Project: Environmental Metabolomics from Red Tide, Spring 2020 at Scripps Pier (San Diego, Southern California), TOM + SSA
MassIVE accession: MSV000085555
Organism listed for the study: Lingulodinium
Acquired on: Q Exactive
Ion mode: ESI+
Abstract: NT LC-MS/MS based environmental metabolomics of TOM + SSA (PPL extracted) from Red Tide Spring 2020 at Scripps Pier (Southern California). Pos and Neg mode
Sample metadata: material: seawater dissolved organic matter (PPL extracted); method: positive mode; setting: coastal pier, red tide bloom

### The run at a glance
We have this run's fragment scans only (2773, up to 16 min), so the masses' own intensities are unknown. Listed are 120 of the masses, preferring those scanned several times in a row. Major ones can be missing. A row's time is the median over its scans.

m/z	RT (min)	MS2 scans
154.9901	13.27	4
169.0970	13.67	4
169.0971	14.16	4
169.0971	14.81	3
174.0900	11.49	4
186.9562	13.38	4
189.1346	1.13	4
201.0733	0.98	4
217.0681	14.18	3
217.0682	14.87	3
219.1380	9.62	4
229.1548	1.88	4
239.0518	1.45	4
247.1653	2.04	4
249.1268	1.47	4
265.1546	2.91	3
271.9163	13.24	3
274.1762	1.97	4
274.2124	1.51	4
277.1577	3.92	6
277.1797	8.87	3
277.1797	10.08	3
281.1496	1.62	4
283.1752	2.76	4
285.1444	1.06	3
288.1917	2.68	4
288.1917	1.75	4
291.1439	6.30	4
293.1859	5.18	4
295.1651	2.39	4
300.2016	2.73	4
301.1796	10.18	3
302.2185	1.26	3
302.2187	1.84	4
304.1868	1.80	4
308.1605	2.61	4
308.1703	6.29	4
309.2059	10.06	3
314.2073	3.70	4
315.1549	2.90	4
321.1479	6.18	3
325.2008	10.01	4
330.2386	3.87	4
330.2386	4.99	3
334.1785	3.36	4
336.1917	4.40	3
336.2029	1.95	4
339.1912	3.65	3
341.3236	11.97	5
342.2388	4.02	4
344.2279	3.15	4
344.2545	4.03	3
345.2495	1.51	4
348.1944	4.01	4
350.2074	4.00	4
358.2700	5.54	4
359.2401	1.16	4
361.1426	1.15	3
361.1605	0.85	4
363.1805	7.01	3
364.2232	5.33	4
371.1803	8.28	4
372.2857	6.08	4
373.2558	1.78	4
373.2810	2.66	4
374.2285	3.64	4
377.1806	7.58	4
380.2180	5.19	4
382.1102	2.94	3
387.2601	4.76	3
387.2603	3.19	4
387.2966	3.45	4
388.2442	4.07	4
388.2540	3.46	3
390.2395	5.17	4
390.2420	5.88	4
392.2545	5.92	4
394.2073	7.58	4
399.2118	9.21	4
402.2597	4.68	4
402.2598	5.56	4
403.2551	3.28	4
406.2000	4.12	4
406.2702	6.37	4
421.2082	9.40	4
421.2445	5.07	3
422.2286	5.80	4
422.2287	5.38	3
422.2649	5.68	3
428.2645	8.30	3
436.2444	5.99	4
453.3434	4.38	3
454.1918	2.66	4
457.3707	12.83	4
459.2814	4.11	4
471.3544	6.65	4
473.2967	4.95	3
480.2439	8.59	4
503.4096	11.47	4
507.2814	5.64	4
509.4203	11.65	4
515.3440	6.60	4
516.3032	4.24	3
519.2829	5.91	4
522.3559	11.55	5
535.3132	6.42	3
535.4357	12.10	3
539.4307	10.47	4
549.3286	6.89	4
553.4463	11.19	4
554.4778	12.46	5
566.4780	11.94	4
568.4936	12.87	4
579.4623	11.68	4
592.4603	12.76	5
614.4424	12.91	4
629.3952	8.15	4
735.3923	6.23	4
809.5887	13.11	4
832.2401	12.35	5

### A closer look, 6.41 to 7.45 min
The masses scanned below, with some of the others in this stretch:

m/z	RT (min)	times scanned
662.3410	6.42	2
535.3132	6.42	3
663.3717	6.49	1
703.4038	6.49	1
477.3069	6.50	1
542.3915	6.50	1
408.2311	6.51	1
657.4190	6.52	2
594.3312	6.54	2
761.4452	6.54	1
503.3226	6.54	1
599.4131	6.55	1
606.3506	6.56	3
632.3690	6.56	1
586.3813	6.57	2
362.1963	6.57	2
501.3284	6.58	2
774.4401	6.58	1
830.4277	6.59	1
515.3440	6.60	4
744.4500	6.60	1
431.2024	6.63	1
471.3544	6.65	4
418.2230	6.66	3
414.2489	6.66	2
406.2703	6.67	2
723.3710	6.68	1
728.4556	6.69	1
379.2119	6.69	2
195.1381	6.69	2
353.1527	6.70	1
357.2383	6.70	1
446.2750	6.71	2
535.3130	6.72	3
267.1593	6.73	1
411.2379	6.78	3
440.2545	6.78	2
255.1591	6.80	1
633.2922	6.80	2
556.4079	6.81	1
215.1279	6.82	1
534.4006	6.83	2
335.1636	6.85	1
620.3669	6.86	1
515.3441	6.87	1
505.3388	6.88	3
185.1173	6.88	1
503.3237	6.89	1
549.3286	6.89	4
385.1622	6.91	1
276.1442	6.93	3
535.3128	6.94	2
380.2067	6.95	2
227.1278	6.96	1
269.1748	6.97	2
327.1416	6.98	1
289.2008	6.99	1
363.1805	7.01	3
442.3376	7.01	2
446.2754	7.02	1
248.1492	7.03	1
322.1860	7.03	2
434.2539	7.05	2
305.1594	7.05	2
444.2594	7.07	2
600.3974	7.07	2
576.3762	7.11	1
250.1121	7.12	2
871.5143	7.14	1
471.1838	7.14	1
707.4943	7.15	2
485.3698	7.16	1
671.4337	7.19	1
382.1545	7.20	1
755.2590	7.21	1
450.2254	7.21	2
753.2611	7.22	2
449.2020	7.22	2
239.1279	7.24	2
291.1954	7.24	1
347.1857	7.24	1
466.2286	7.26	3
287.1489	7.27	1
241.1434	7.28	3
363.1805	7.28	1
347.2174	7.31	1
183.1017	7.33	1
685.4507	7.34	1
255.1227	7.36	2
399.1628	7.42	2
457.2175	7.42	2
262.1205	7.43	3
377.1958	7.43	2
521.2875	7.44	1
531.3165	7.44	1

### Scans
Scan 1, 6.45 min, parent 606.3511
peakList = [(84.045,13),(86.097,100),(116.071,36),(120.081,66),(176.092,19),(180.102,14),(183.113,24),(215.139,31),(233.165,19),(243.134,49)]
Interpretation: C30H48N5O8+; most likely C30H47N5O8 as [M+H]+. No structure assigned. A better scan would help confirm this. (p = 0.84).
Peaks:
m/z 84.045 C4H6NO+
m/z 86.097 C5H12N+
m/z 116.071 C5H10NO2+
m/z 176.092 C7H14NO4+
m/z 180.102 C10H14NO2+
m/z 183.113 C9H15N2O2+
m/z 215.139 C10H19N2O3+
m/z 233.165 C14H21N2O+
m/z 243.134 C11H19N2O4+

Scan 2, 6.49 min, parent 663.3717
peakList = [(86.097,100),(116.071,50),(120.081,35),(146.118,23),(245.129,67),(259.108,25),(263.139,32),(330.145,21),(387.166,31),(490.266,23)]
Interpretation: Fragments with one fitting formula: 146.118 C7H16NO2+, 116.071 C5H10NO2+, 86.097 C5H12N+. Possible markers: 86.097 (leucine or isoleucine immonium). Formula: undetermined. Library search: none.

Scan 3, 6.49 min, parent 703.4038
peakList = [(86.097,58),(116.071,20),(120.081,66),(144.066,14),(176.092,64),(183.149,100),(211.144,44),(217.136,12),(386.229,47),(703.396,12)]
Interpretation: Fragments with one fitting formula: 144.066 C6H10NO3+, 116.071 C5H10NO2+, 86.097 C5H12N+. Possible markers: 86.097 (leucine or isoleucine immonium). Formula: undetermined. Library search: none.

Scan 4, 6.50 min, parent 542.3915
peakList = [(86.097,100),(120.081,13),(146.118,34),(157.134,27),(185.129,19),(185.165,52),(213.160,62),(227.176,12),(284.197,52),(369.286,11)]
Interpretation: C27H52N5O6+; most likely C27H51N5O6 as [M+H]+. No structure assigned. (p = 0.78).
Peaks:
m/z 86.097 C5H12N+
m/z 146.118 C7H16NO2+
m/z 157.134 C8H17N2O+
m/z 185.129 C9H17N2O2+
m/z 185.165 C10H21N2O+
m/z 213.160 C11H21N2O2+
m/z 227.176 C12H23N2O2+
m/z 284.197 C14H26N3O3+
m/z 369.286 C19H37N4O3+

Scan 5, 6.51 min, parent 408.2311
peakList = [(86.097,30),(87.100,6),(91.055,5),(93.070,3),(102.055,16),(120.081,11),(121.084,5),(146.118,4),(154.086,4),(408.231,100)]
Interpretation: Fragments with one fitting formula: 154.086 C8H12NO2+, 146.118 C7H16NO2+, 102.055 C4H8NO2+, 93.070 C7H9+, 91.055 C7H7+, 86.097 C5H12N+. Possible markers: 91.055 (benzyl or tropylium), 86.097 (leucine or isoleucine immonium). Ranked ion formulas (unconfirmed): C21H34N3O3S+ 0.44. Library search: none.

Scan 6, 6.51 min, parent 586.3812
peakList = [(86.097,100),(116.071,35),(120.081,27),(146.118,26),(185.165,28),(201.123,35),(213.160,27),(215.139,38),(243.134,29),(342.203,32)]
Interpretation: C28H52N5O8+; most likely C28H51N5O8 as [M+H]+. No structure assigned. (p = 0.90). Class: Carboxylic acids and derivatives. A better scan would help confirm this.
Peaks:
m/z 86.097 C5H12N+
m/z 116.071 C5H10NO2+
m/z 146.118 C7H16NO2+
m/z 185.165 C10H21N2O+
m/z 201.123 C9H17N2O3+
m/z 213.160 C11H21N2O2+
m/z 215.139 C10H19N2O3+
m/z 243.134 C11H19N2O4+
m/z 342.203 C16H28N3O5+

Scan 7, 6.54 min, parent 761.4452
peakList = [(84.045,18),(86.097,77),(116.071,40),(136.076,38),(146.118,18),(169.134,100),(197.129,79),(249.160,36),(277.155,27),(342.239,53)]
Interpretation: Fragments with one fitting formula: 169.134 C9H17N2O+, 146.118 C7H16NO2+, 136.076 C8H10NO+, 116.071 C5H10NO2+, 86.097 C5H12N+, 84.045 C4H6NO+. Possible markers: 136.076 (tyrosine immonium), 86.097 (leucine or isoleucine immonium), 84.045 (glutamate or glutamine fragment). Formula: undetermined. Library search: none.

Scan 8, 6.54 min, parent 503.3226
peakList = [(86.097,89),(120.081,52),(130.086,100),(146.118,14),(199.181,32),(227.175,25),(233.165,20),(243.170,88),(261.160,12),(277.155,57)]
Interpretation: Fragments with one fitting formula: 146.118 C7H16NO2+, 130.086 C6H12NO2+, 86.097 C5H12N+. Possible markers: 86.097 (leucine or isoleucine immonium). Ranked ion formulas (unconfirmed): C27H43N4O5+ 0.29. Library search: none.

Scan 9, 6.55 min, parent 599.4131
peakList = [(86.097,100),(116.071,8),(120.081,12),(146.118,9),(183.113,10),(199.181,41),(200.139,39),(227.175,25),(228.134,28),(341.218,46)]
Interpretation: Fragments with one fitting formula: 146.118 C7H16NO2+, 116.071 C5H10NO2+, 86.097 C5H12N+. Possible markers: 86.097 (leucine or isoleucine immonium). Formula: undetermined. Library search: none.

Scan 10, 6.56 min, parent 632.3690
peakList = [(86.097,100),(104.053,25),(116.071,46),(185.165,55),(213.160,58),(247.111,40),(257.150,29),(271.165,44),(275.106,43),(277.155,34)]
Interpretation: C29H54N5O8S+; most likely C29H53N5O8S as [M+H]+. No structure assigned. (p = 0.88).
Peaks:
m/z 86.097 C5H12N+
m/z 104.053 C4H10NS+
m/z 116.071 C5H10NO2+
m/z 185.165 C10H21N2O+
m/z 213.160 C11H21N2O2+
m/z 247.111 C10H19N2O3S+
m/z 257.150 C12H21N2O4+
m/z 271.165 C13H23N2O4+
m/z 275.106 C11H19N2O4S+
m/z 277.155 C15H21N2O3+

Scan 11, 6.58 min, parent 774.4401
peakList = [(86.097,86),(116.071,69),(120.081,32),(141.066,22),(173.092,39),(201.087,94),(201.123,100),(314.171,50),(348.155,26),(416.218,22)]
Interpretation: Best ion formula, uncertain: C38H60N7O10+. (p = 0.51).
Peaks:
m/z 86.097 C5H12N+
m/z 116.071 C5H10NO2+
m/z 141.066 C6H9N2O2+
m/z 173.092 C7H13N2O3+
m/z 201.087 C8H13N2O4+
m/z 201.123 C9H17N2O3+
m/z 314.171 C14H24N3O5+
m/z 348.155 C17H22N3O5+
m/z 416.218 C22H30N3O5+

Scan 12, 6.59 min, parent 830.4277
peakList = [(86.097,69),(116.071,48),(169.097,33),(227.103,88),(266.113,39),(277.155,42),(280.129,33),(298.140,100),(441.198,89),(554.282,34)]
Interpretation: Fragments with one fitting formula: 169.097 C8H13N2O2+, 116.071 C5H10NO2+, 86.097 C5H12N+. Possible markers: 86.097 (leucine or isoleucine immonium). Formula: undetermined. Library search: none.

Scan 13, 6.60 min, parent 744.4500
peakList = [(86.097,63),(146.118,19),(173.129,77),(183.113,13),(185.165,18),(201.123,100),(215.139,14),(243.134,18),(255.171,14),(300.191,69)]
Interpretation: Fragments with one fitting formula: 173.129 C8H17N2O2+, 146.118 C7H16NO2+, 86.097 C5H12N+. Possible markers: 86.097 (leucine or isoleucine immonium). Ranked ion formulas (unconfirmed): C34H62N7O11+ 0.16. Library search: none.

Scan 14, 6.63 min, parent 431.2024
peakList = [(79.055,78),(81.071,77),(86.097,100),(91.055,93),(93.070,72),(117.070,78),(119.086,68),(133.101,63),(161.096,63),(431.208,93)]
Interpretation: Fragments with one fitting formula: 133.101 C10H13+, 119.086 C9H11+, 117.070 C9H9+, 93.070 C7H9+, 91.055 C7H7+, 86.097 C5H12N+. Possible markers: 91.055 (benzyl or tropylium), 86.097 (leucine or isoleucine immonium). Formula: undetermined. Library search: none.

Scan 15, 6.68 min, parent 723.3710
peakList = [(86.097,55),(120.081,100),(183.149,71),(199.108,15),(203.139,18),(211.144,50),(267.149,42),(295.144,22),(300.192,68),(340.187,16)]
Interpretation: C37H51N6O9+; most likely C37H50N6O9 as [M+H]+. No structure assigned. (p = 0.75).
Possible structures for C37H50N6O9 [M+H]+ (probability):
CC(C)CC(NC(=O)C1CCCN1C(=O)C(Cc1ccccc1)NC(=O)C(C)N)C(=O)NC(CCC(=O)O)C(=O)NC(Cc1ccccc1)C(=O)O: 0.38
CC(C)CC(NC(=O)C(C)NC(=O)C1CCCN1C(=O)C(Cc1ccccc1)NC(=O)C(CCC(=O)O)NC(=O)C(N)Cc1ccccc1)C(=O)O (in silico): 0.05
other: 0.57
Peaks:
m/z 86.097 C5H12N+
m/z 183.149 C10H19N2O+
m/z 199.108 C9H15N2O3+
m/z 203.139 C9H19N2O3+
m/z 211.144 C11H19N2O2+
m/z 267.149 C17H19N2O+
m/z 295.144 C18H19N2O2+
m/z 300.192 C14H26N3O4+
m/z 340.187 C16H26N3O5+

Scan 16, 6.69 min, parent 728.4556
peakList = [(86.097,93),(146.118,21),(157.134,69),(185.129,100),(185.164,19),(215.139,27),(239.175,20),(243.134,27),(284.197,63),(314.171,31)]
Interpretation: Fragments with one fitting formula: 157.134 C8H17N2O+, 146.118 C7H16NO2+, 86.097 C5H12N+. Possible markers: 86.097 (leucine or isoleucine immonium). Formula: undetermined. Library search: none.

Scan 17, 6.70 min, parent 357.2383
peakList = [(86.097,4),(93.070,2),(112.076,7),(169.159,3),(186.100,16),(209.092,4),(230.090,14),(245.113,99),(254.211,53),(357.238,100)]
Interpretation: Best ion formula, uncertain: C18H33N2O5+. This spectrum alone may not be enough to confirm it. (p = 0.73).
Peaks:
m/z 86.097 C5H12N+
m/z 112.076 C6H10NO+
m/z 230.090 C9H14N2O5+•
m/z 245.113 C10H17N2O5+
m/z 254.211 C15H28NO2+
m/z 357.238 C18H33N2O5+ precursor

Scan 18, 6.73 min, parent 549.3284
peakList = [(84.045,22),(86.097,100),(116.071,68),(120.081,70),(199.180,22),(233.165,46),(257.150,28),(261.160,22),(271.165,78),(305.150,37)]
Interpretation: C28H45N4O7+; most likely C28H44N4O7 as [M+H]+. No structure assigned. (p = 0.88). Class: Polypeptides.
Peaks:
m/z 84.045 C4H6NO+
m/z 86.097 C5H12N+
m/z 116.071 C5H10NO2+
m/z 199.180 C11H23N2O+
m/z 233.165 C14H21N2O+
m/z 257.150 C12H21N2O4+
m/z 261.160 C15H21N2O2+
m/z 271.165 C13H23N2O4+
m/z 305.150 C16H21N2O4+

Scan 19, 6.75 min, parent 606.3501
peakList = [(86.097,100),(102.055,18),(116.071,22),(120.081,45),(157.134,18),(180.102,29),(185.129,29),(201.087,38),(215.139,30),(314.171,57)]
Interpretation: C30H48N5O8+; most likely C30H47N5O8 as [M+H]+. No structure assigned. A better scan would help confirm this. (p = 0.89).
Peaks:
m/z 86.097 C5H12N+
m/z 102.055 C4H8NO2+
m/z 116.071 C5H10NO2+
m/z 157.134 C8H17N2O+
m/z 180.102 C10H14NO2+
m/z 185.129 C9H17N2O2+
m/z 201.087 C8H13N2O4+
m/z 215.139 C10H19N2O3+
m/z 314.171 C14H24N3O5+

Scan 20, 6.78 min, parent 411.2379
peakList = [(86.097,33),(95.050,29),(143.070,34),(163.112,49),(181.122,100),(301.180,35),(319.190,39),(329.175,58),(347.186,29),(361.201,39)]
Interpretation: Fragments with one fitting formula: 163.112 C11H15O+, 143.070 C7H11O3+, 95.050 C6H7O+, 86.097 C5H12N+. Possible markers: 86.097 (leucine or isoleucine immonium). Formula: undetermined. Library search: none.

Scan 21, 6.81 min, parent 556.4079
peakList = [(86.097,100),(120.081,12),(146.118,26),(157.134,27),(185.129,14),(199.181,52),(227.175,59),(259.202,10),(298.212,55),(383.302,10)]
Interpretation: Fragments with one fitting formula: 157.134 C8H17N2O+, 146.118 C7H16NO2+, 86.097 C5H12N+. Possible markers: 86.097 (leucine or isoleucine immonium). Formula: undetermined. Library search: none.

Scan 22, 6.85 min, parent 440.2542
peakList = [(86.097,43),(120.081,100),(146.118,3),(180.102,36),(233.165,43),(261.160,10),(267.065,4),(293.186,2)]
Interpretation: [M+H]+ of C25H33N3O4; a weak lead is COC(=O)C(Cc1ccccc1)NC(=O)C(CC(C)C)NC(=O)C(N)Cc1ccccc1 or something close to it. (p = 0.52).
Possible structures for C25H33N3O4 [M+H]+ (probability):
COC(=O)C(Cc1ccccc1)NC(=O)C(CC(C)C)NC(=O)C(N)Cc1ccccc1: 0.24
COC(=O)C(Cc1ccccc1)NC(=O)C(Cc1ccccc1)NC(=O)C(N)CC(C)C (in silico): 0.06
other: 0.70
Peaks:
m/z 86.097 C5H12N+
m/z 180.102 C10H14NO2+
m/z 233.165 C14H21N2O+
m/z 261.160 C15H21N2O2+

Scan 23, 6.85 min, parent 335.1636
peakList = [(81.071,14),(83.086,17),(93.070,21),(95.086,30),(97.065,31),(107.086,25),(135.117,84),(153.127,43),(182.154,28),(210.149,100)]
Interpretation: Tentatively CCCCCCCC=CC(=O)NCC(=O)NCCS(=O)(=O)O (C14H26N2O5S, [M+H]+). A better scan would help confirm this. (p = 0.66).
Possible structures for C14H26N2O5S [M+H]+ (probability):
CCCCCCCC=CC(=O)NCC(=O)NCCS(=O)(=O)O: 0.66
other: 0.34
Peaks:
m/z 81.071 C6H9+
m/z 83.086 C6H11+
m/z 93.070 C7H9+
m/z 95.086 C7H11+
m/z 97.065 C6H9O+
m/z 107.086 C8H11+
m/z 135.117 C10H15+
m/z 153.127 C10H17O+
m/z 182.154 C11H20NO+
m/z 210.149 C12H20NO2+

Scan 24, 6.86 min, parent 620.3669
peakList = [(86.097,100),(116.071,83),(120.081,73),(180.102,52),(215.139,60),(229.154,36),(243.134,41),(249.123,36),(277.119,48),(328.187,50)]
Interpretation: C31H50N5O8+; most likely C31H49N5O8 as [M+H]+. No structure assigned. A better scan would help confirm this. (p = 0.75).
Peaks:
m/z 86.097 C5H12N+
m/z 116.071 C5H10NO2+
m/z 180.102 C10H14NO2+
m/z 215.139 C10H19N2O3+
m/z 229.154 C11H21N2O3+
m/z 243.134 C11H19N2O4+
m/z 249.123 C13H17N2O3+
m/z 277.119 C14H17N2O4+
m/z 328.187 C15H26N3O5+

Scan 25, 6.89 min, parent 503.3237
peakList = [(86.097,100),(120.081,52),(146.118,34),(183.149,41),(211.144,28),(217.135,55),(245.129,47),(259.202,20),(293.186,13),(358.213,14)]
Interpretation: Fragments with one fitting formula: 146.118 C7H16NO2+, 86.097 C5H12N+. Possible markers: 86.097 (leucine or isoleucine immonium). Formula: undetermined. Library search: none.

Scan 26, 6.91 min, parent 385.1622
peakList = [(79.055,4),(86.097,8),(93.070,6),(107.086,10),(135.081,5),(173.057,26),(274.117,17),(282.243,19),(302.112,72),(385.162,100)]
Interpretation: Fragments with one fitting formula: 135.081 C9H11O+, 107.086 C8H11+, 93.070 C7H9+, 86.097 C5H12N+, 79.055 C6H7+. Formula: undetermined. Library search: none.

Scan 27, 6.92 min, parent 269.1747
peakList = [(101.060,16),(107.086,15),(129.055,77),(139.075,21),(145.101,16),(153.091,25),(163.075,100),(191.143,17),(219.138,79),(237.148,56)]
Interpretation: The ion is C15H25O4+. (p = 0.99).
Peaks:
m/z 101.060 C5H9O2+
m/z 107.086 C8H11+
m/z 129.055 C6H9O3+
m/z 139.075 C8H11O2+
m/z 145.101 C11H13+
m/z 153.091 C9H13O2+
m/z 191.143 C13H19O+
m/z 219.138 C14H19O2+
m/z 237.148 C14H21O3+

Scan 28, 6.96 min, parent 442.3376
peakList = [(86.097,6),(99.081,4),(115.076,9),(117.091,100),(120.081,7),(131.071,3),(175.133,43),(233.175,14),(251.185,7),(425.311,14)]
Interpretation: Likely PPG (7), CC(O)COC(C)COC(C)COC(C)COC(C)COC(C)COC(C)CO (C21H44O8, [M+NH4]+). (p = 0.75). Class: Organooxygen compounds.
Possible structures for C21H44O8 [M+NH4]+ (probability):
PPG (7), CC(O)COC(C)COC(C)COC(C)COC(C)COC(C)COC(C)CO: 0.75
CC(O)COCC(C)OCC(C)OCC(C)OCC(C)OCC(C)OCC(C)O: 0.04
other: 0.21
Peaks:
m/z 115.076 C6H11O2+
m/z 117.091 C6H13O2+
m/z 175.133 C9H19O3+
m/z 233.175 C12H25O4+
m/z 251.185 C12H27O5+
m/z 425.311 C21H45O8+

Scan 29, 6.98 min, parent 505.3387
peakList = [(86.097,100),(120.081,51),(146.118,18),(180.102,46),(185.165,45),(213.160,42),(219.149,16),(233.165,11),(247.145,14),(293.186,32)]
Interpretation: C27H45N4O5+; most likely C27H44N4O5 as [M+H]+. No structure assigned. (p = 0.99). Class: Polypeptides.
Possible structures for C27H44N4O5 [M+H]+ (probability):
COC(=O)C(Cc1ccccc1)NC(=O)C(CC(C)C)NC(=O)C(CC(C)C)NC(=O)C(N)C(C)C (in silico): 0.06
COC(=O)C(Cc1ccccc1)NC(=O)C(CC(C)C)NC(=O)C(NC(=O)C(N)CC(C)C)C(C)C (in silico): 0.04
other: 0.90
Peaks:
m/z 86.097 C5H12N+
m/z 146.118 C7H16NO2+
m/z 180.102 C10H14NO2+
m/z 185.165 C10H21N2O+
m/z 213.160 C11H21N2O2+
m/z 219.149 C13H19N2O+
m/z 233.165 C14H21N2O+
m/z 247.145 C14H19N2O2+
m/z 293.186 C16H25N2O3+

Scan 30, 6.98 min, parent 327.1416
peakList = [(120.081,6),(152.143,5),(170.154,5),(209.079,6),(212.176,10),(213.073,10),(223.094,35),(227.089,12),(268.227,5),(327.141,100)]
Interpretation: Fragments with one fitting formula: 152.143 C10H18N+. Ranked ion formulas (unconfirmed): C14H24NaO7+ 0.13. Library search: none.

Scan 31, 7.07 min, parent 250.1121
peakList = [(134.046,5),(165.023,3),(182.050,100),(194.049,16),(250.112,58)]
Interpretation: Tentatively N-(3-methylbut-2-enyl)-2-methylsulfanyl-7H-purin-6-amine, CSc1nc(NCC=C(C)C)c2[nH]cnc2n1 (C11H15N5S, [M+H]+). (p = 0.61).
Possible structures for C11H15N5S [M+H]+ (probability):
N-(3-methylbut-2-enyl)-2-methylsulfanyl-7H-purin-6-amine, CSc1nc(NCC=C(C)C)c2[nH]cnc2n1: 0.61
other: 0.39
Peaks:
m/z 134.046 C5H4N5+
m/z 182.050 C6H8N5S+
m/z 194.049 C7H8N5S+
m/z 250.112 C11H16N5S+ precursor

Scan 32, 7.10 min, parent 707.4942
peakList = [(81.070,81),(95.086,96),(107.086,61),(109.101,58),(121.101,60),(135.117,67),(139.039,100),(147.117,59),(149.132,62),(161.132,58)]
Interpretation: Fragments with one fitting formula: 161.132 C12H17+, 149.132 C11H17+, 147.117 C11H15+, 139.039 C7H7O3+, 135.117 C10H15+, 121.101 C9H13+, 109.101 C8H13+, 107.086 C8H11+, 95.086 C7H11+, 81.070 C6H9+. Formula: undetermined. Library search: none.

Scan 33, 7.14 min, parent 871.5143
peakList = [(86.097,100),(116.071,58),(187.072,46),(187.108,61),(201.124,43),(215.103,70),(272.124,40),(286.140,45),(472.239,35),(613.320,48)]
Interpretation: Fragments with one fitting formula: 116.071 C5H10NO2+, 86.097 C5H12N+. Possible markers: 86.097 (leucine or isoleucine immonium). Formula: undetermined. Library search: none.

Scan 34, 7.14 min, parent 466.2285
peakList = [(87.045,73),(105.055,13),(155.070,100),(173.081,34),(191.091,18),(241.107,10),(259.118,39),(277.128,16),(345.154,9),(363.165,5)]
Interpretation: Likely CC(O)CC(=O)OC(C)CC(=O)OC(C)CC(=O)OC(C)CC(=O)OC(C)CC(=O)O (C20H32O11, [M+NH4]+). (p = 0.74).
Possible structures for C20H32O11 [M+NH4]+ (probability):
CC(O)CC(=O)OC(C)CC(=O)OC(C)CC(=O)OC(C)CC(=O)OC(C)CC(=O)O: 0.74
other: 0.26
Peaks:
m/z 87.045 C4H7O2+
m/z 105.055 C4H9O3+
m/z 155.070 C8H11O3+
m/z 173.081 C8H13O4+
m/z 191.091 C8H15O5+
m/z 241.107 C12H17O5+
m/z 259.118 C12H19O6+
m/z 277.128 C12H21O7+
m/z 345.154 C16H25O8+
m/z 363.165 C16H27O9+

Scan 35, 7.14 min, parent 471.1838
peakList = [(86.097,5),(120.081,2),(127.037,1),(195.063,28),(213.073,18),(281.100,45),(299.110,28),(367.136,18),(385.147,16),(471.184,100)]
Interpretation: Likely CC(O)CC(=O)OC(C)CC(=O)OC(C)CC(=O)OC(C)CC(=O)OC(C)CC(=O)O (C20H32O11, [M+Na]+). (p = 0.77).
Possible structures for C20H32O11 [M+Na]+ (probability):
CC(O)CC(=O)OC(C)CC(=O)OC(C)CC(=O)OC(C)CC(=O)OC(C)CC(=O)O: 0.77
other: 0.23
Peaks:
m/z 195.063 C8H12NaO4+
m/z 213.073 C8H14NaO5+
m/z 281.100 C12H18NaO6+
m/z 299.110 C12H20NaO7+
m/z 367.136 C16H24NaO8+
m/z 385.147 C16H26NaO9+
m/z 471.184 C20H32NaO11+ precursor

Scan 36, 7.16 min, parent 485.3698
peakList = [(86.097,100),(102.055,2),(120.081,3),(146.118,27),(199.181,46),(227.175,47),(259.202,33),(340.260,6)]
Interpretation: [M+H]+ of C25H48N4O5; a weak lead is COC(=O)C(CC(C)C)NC(=O)C(CC(C)C)NC(=O)C(CC(C)C)NC(=O)C(N)CC(C)C or something close to it. (p = 0.51). Class: Polypeptides.
Possible structures for C25H48N4O5 [M+H]+ (probability):
COC(=O)C(CC(C)C)NC(=O)C(CC(C)C)NC(=O)C(CC(C)C)NC(=O)C(N)CC(C)C: 0.34
other: 0.66
Peaks:
m/z 86.097 C5H12N+
m/z 146.118 C7H16NO2+
m/z 199.181 C11H23N2O+
m/z 227.175 C12H23N2O2+
m/z 259.202 C13H27N2O3+
m/z 340.260 C18H34N3O3+

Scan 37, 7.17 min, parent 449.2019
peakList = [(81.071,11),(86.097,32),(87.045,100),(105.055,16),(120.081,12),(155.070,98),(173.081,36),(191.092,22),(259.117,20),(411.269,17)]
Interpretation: Elutes with scan 34, and together they fit one molecule, C20H32O11, as [M+NH4]+ there and [M+H]+ here. Going by this scan only: Fragments with one fitting formula: 173.081 C8H13O4+, 155.070 C8H11O3+, 105.055 C4H9O3+, 87.045 C4H7O2+, 86.097 C5H12N+. Possible markers: 86.097 (leucine or isoleucine immonium). Formula: undetermined. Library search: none.

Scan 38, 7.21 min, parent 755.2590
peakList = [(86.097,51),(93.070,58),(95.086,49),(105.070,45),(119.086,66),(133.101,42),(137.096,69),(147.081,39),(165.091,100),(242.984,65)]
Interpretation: Fragments with one fitting formula: 137.096 C9H13O+, 133.101 C10H13+, 119.086 C9H11+, 105.070 C8H9+, 95.086 C7H11+, 93.070 C7H9+, 86.097 C5H12N+. Possible markers: 86.097 (leucine or isoleucine immonium). Formula: undetermined. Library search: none.

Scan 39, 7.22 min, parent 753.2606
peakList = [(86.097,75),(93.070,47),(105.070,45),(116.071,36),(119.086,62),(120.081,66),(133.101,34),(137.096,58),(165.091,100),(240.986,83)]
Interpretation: Fragments with one fitting formula: 137.096 C9H13O+, 133.101 C10H13+, 119.086 C9H11+, 116.071 C5H10NO2+, 105.070 C8H9+, 93.070 C7H9+, 86.097 C5H12N+. Possible markers: 86.097 (leucine or isoleucine immonium). Formula: undetermined. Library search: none.

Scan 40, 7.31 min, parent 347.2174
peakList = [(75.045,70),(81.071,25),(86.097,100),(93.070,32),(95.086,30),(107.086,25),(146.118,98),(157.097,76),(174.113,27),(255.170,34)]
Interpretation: Best ion formula, uncertain: C16H31N2O6+. (p = 0.58).
Peaks:
m/z 75.045 C3H7O2+
m/z 81.071 C6H9+
m/z 86.097 C5H12N+
m/z 93.070 C7H9+
m/z 95.086 C7H11+
m/z 107.086 C8H11+
m/z 146.118 C7H16NO2+
m/z 157.097 C7H13N2O2+
m/z 174.113 C8H16NO3+
m/z 255.170 C13H23N2O3+

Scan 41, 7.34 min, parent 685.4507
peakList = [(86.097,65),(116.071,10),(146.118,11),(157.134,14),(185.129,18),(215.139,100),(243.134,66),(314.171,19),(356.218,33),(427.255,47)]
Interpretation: Fragments with one fitting formula: 157.134 C8H17N2O+, 146.118 C7H16NO2+, 116.071 C5H10NO2+, 86.097 C5H12N+. Possible markers: 86.097 (leucine or isoleucine immonium). Ranked ion formulas (unconfirmed): C33H61N6O9+ 0.10. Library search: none.

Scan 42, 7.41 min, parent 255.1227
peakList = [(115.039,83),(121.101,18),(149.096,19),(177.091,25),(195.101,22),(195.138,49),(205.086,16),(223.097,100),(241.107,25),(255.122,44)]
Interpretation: C13H19O5+; most likely C13H18O5 as [M+H]+. No structure assigned. (p = 0.87).
Peaks:
m/z 115.039 C5H7O3+
m/z 121.101 C9H13+
m/z 149.096 C10H13O+
m/z 177.091 C11H13O2+
m/z 195.101 C11H15O3+
m/z 205.086 C12H13O3+
m/z 223.097 C12H15O4+
m/z 241.107 C12H17O5+
m/z 255.122 C13H19O5+ precursor

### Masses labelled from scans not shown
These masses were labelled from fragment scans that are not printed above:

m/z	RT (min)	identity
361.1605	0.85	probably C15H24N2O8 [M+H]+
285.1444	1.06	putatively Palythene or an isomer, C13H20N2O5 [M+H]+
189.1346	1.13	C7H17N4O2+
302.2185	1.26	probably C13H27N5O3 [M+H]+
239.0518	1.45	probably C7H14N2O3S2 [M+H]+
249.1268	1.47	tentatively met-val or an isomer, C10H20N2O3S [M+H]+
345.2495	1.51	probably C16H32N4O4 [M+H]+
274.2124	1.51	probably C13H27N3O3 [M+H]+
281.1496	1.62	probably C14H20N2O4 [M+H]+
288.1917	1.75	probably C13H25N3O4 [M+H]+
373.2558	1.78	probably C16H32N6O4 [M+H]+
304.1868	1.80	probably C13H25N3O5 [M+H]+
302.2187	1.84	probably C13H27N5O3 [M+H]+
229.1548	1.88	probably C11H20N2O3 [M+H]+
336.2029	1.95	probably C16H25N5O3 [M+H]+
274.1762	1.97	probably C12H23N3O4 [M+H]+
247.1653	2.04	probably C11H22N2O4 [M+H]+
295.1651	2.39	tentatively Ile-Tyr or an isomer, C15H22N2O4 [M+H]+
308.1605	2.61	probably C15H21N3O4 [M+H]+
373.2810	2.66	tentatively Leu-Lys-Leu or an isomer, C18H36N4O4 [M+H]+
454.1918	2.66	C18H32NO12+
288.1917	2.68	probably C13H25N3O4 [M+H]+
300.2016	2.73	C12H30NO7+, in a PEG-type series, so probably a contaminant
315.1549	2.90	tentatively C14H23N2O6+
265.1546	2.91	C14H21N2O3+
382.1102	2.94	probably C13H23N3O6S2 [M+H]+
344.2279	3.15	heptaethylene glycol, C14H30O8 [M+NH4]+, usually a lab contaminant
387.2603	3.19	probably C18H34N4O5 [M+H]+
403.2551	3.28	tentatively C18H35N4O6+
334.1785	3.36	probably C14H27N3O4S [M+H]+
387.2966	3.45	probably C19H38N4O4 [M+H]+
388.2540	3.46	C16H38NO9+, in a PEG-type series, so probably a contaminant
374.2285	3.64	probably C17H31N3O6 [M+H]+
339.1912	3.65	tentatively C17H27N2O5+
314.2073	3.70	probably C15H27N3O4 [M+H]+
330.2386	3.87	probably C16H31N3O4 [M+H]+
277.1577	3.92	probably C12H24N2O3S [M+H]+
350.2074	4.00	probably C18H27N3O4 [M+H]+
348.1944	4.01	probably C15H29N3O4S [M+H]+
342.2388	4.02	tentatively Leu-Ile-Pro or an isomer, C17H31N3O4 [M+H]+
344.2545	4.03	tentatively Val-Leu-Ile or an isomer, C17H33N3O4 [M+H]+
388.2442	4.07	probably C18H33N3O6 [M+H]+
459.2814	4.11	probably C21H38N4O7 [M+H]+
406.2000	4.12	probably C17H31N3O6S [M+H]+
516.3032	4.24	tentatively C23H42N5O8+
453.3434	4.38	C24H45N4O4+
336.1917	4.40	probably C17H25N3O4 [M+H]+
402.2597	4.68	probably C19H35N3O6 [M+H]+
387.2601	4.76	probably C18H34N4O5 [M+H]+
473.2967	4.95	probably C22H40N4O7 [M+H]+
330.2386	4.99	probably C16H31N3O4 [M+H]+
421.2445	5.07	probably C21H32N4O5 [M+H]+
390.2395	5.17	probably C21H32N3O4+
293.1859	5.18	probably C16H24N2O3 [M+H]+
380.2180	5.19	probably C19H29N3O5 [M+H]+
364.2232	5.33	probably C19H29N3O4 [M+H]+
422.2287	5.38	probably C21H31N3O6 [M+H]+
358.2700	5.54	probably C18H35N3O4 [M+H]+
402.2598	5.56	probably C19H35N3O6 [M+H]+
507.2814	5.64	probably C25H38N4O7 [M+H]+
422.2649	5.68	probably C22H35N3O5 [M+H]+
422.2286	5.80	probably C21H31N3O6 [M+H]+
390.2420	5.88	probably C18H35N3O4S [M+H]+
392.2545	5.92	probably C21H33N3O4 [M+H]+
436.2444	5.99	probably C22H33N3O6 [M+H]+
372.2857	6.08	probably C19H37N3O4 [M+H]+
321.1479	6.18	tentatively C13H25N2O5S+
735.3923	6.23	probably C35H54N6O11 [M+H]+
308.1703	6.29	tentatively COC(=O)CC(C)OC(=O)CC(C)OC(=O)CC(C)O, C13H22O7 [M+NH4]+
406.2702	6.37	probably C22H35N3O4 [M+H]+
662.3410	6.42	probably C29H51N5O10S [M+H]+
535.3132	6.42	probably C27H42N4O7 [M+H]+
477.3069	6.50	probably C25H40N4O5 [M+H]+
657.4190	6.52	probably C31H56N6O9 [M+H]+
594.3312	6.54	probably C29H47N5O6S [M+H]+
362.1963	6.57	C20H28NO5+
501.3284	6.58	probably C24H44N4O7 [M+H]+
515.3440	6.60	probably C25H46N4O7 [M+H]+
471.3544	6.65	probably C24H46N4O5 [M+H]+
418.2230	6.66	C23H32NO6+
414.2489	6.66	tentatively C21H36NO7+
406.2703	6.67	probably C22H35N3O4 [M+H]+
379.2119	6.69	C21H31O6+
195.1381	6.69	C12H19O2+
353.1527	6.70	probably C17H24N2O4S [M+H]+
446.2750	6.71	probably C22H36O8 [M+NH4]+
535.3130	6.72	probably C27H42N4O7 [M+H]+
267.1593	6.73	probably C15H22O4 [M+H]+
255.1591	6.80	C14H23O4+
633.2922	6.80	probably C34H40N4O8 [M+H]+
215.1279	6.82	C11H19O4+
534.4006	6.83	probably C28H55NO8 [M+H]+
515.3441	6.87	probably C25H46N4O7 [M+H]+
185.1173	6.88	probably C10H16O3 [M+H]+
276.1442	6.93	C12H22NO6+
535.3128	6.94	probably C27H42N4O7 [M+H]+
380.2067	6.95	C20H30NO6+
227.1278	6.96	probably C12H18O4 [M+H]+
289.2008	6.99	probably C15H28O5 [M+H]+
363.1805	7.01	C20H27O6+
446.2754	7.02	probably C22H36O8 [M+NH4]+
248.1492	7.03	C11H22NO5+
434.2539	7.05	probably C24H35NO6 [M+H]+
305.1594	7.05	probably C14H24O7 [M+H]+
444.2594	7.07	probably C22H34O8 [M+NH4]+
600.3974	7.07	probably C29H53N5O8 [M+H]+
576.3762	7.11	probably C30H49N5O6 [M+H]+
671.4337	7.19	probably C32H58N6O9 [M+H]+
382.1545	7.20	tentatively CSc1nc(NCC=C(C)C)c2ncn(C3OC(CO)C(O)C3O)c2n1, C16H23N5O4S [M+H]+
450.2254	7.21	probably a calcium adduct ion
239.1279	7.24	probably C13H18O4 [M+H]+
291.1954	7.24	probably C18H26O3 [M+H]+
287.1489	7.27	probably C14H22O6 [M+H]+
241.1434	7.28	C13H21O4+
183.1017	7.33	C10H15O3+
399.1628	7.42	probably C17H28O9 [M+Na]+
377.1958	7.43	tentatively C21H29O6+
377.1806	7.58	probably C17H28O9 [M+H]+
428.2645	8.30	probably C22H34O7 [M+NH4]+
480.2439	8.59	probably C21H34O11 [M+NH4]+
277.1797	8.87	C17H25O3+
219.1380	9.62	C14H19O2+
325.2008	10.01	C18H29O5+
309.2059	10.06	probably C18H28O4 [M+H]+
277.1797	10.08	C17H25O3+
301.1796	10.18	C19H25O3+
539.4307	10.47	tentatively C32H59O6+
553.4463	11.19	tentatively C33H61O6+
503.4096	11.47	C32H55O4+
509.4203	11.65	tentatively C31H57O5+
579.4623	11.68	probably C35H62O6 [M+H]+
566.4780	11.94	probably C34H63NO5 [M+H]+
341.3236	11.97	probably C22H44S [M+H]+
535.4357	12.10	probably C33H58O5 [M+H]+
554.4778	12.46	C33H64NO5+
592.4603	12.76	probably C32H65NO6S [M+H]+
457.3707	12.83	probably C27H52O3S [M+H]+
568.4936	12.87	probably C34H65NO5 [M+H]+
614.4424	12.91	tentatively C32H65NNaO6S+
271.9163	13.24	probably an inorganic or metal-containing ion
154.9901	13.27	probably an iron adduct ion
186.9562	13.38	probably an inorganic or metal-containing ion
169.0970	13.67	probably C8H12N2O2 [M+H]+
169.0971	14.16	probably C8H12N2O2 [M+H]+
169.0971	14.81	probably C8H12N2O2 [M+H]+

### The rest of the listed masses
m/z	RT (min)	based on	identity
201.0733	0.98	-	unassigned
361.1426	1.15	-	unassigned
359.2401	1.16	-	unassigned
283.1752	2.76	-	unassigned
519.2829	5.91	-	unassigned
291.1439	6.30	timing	probably [M+H]+ of the molecule that gives 308.1703 (tentatively COC(=O)CC(C)OC(=O)CC(C)OC(=O)CC(C)O)
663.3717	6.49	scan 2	unassigned
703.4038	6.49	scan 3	unassigned
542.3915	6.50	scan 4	probably C27H51N5O6 [M+H]+
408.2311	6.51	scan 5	unassigned
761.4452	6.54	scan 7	unassigned
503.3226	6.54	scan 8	unassigned
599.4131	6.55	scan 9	unassigned
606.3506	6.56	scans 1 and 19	probably C30H47N5O8 [M+H]+
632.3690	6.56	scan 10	probably C29H53N5O8S [M+H]+
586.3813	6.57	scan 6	probably C28H51N5O8 [M+H]+
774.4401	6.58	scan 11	tentatively C38H60N7O10+
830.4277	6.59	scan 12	unassigned
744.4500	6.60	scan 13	unassigned
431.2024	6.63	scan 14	unassigned
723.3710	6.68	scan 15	probably C37H50N6O9 [M+H]+
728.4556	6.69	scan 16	unassigned
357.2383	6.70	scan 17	tentatively C18H33N2O5+
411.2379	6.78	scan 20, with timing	probably [M+H-H2O]+ of the molecule that gives 446.2750 (C22H36O8)
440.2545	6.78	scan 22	tentatively COC(=O)C(Cc1ccccc1)NC(=O)C(CC(C)C)NC(=O)C(N)Cc1ccccc1 or an isomer, C25H33N3O4 [M+H]+
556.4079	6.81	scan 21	unassigned
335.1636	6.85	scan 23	tentatively CCCCCCCC=CC(=O)NCC(=O)NCCS(=O)(=O)O, C14H26N2O5S [M+H]+
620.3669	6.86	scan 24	probably C31H49N5O8 [M+H]+
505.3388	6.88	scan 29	probably C27H44N4O5 [M+H]+
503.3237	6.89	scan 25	unassigned
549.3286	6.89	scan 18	probably C28H44N4O7 [M+H]+
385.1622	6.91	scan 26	unassigned
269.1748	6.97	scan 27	C15H25O4+
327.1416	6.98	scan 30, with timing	probably [M+Na]+ of the molecule that gives 305.1594 (C14H24O7)
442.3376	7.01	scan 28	likely PPG (7), C21H44O8 [M+NH4]+, usually a lab contaminant
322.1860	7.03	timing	probably [M+NH4]+ of the molecule that gives 305.1594 (C14H24O7)
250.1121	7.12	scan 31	tentatively N-(3-methylbut-2-enyl)-2-methylsulfanyl-7H-purin-6-amine, C11H15N5S [M+H]+
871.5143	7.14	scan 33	unassigned
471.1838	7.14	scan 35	likely CC(O)CC(=O)OC(C)CC(=O)OC(C)CC(=O)OC(C)CC(=O)OC(C)CC(=O)O, C20H32O11 [M+Na]+
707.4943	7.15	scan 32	unassigned
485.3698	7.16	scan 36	tentatively COC(=O)C(CC(C)C)NC(=O)C(CC(C)C)NC(=O)C(CC(C)C)NC(=O)C(N)CC(C)C or an isomer, C25H48N4O5 [M+H]+
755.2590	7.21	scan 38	unassigned
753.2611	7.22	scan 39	unassigned
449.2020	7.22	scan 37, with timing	probably [M+H]+ of the molecule that gives 466.2286 (C20H32O11)
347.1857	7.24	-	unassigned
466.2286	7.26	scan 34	likely CC(O)CC(=O)OC(C)CC(=O)OC(C)CC(=O)OC(C)CC(=O)OC(C)CC(=O)O, C20H32O11 [M+NH4]+
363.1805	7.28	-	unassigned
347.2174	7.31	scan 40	tentatively C16H31N2O6+
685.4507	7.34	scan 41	unassigned
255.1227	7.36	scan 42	probably C13H18O5 [M+H]+
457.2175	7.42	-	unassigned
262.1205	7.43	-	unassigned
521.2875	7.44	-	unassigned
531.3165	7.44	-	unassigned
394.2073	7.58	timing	probably [M+NH4]+ of the molecule that gives 377.1806 (C17H28O9)
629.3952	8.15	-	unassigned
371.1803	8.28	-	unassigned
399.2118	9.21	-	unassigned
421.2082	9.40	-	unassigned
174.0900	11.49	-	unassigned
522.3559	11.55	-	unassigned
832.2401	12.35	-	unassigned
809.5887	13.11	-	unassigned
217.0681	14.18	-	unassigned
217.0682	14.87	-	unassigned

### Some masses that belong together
- At 6.29 min, 2 masses probably come from one molecule, tentatively COC(=O)CC(C)OC(=O)CC(C)OC(=O)CC(C)O (C13H22O7): 308.1703 [M+NH4]+ and 291.1439 [M+H]+.
- At 6.71 min, 2 masses probably come from one molecule, C22H36O8: 446.2750 [M+NH4]+ and 411.2379 [M+H-H2O]+.
- At 7.05 min, 3 masses probably come from one molecule, C14H24O7: 305.1594 [M+H]+, 327.1416 [M+Na]+ and 322.1860 [M+NH4]+.
- At 7.26 min, 2 masses probably come from one molecule, likely CC(O)CC(=O)OC(C)CC(=O)OC(C)CC(=O)OC(C)CC(=O)OC(C)CC(=O)O (C20H32O11): 466.2286 [M+NH4]+ and 449.2020 [M+H]+.
- At 7.58 min, 2 masses probably come from one molecule, C17H28O9: 377.1806 [M+H]+ and 394.2073 [M+NH4]+.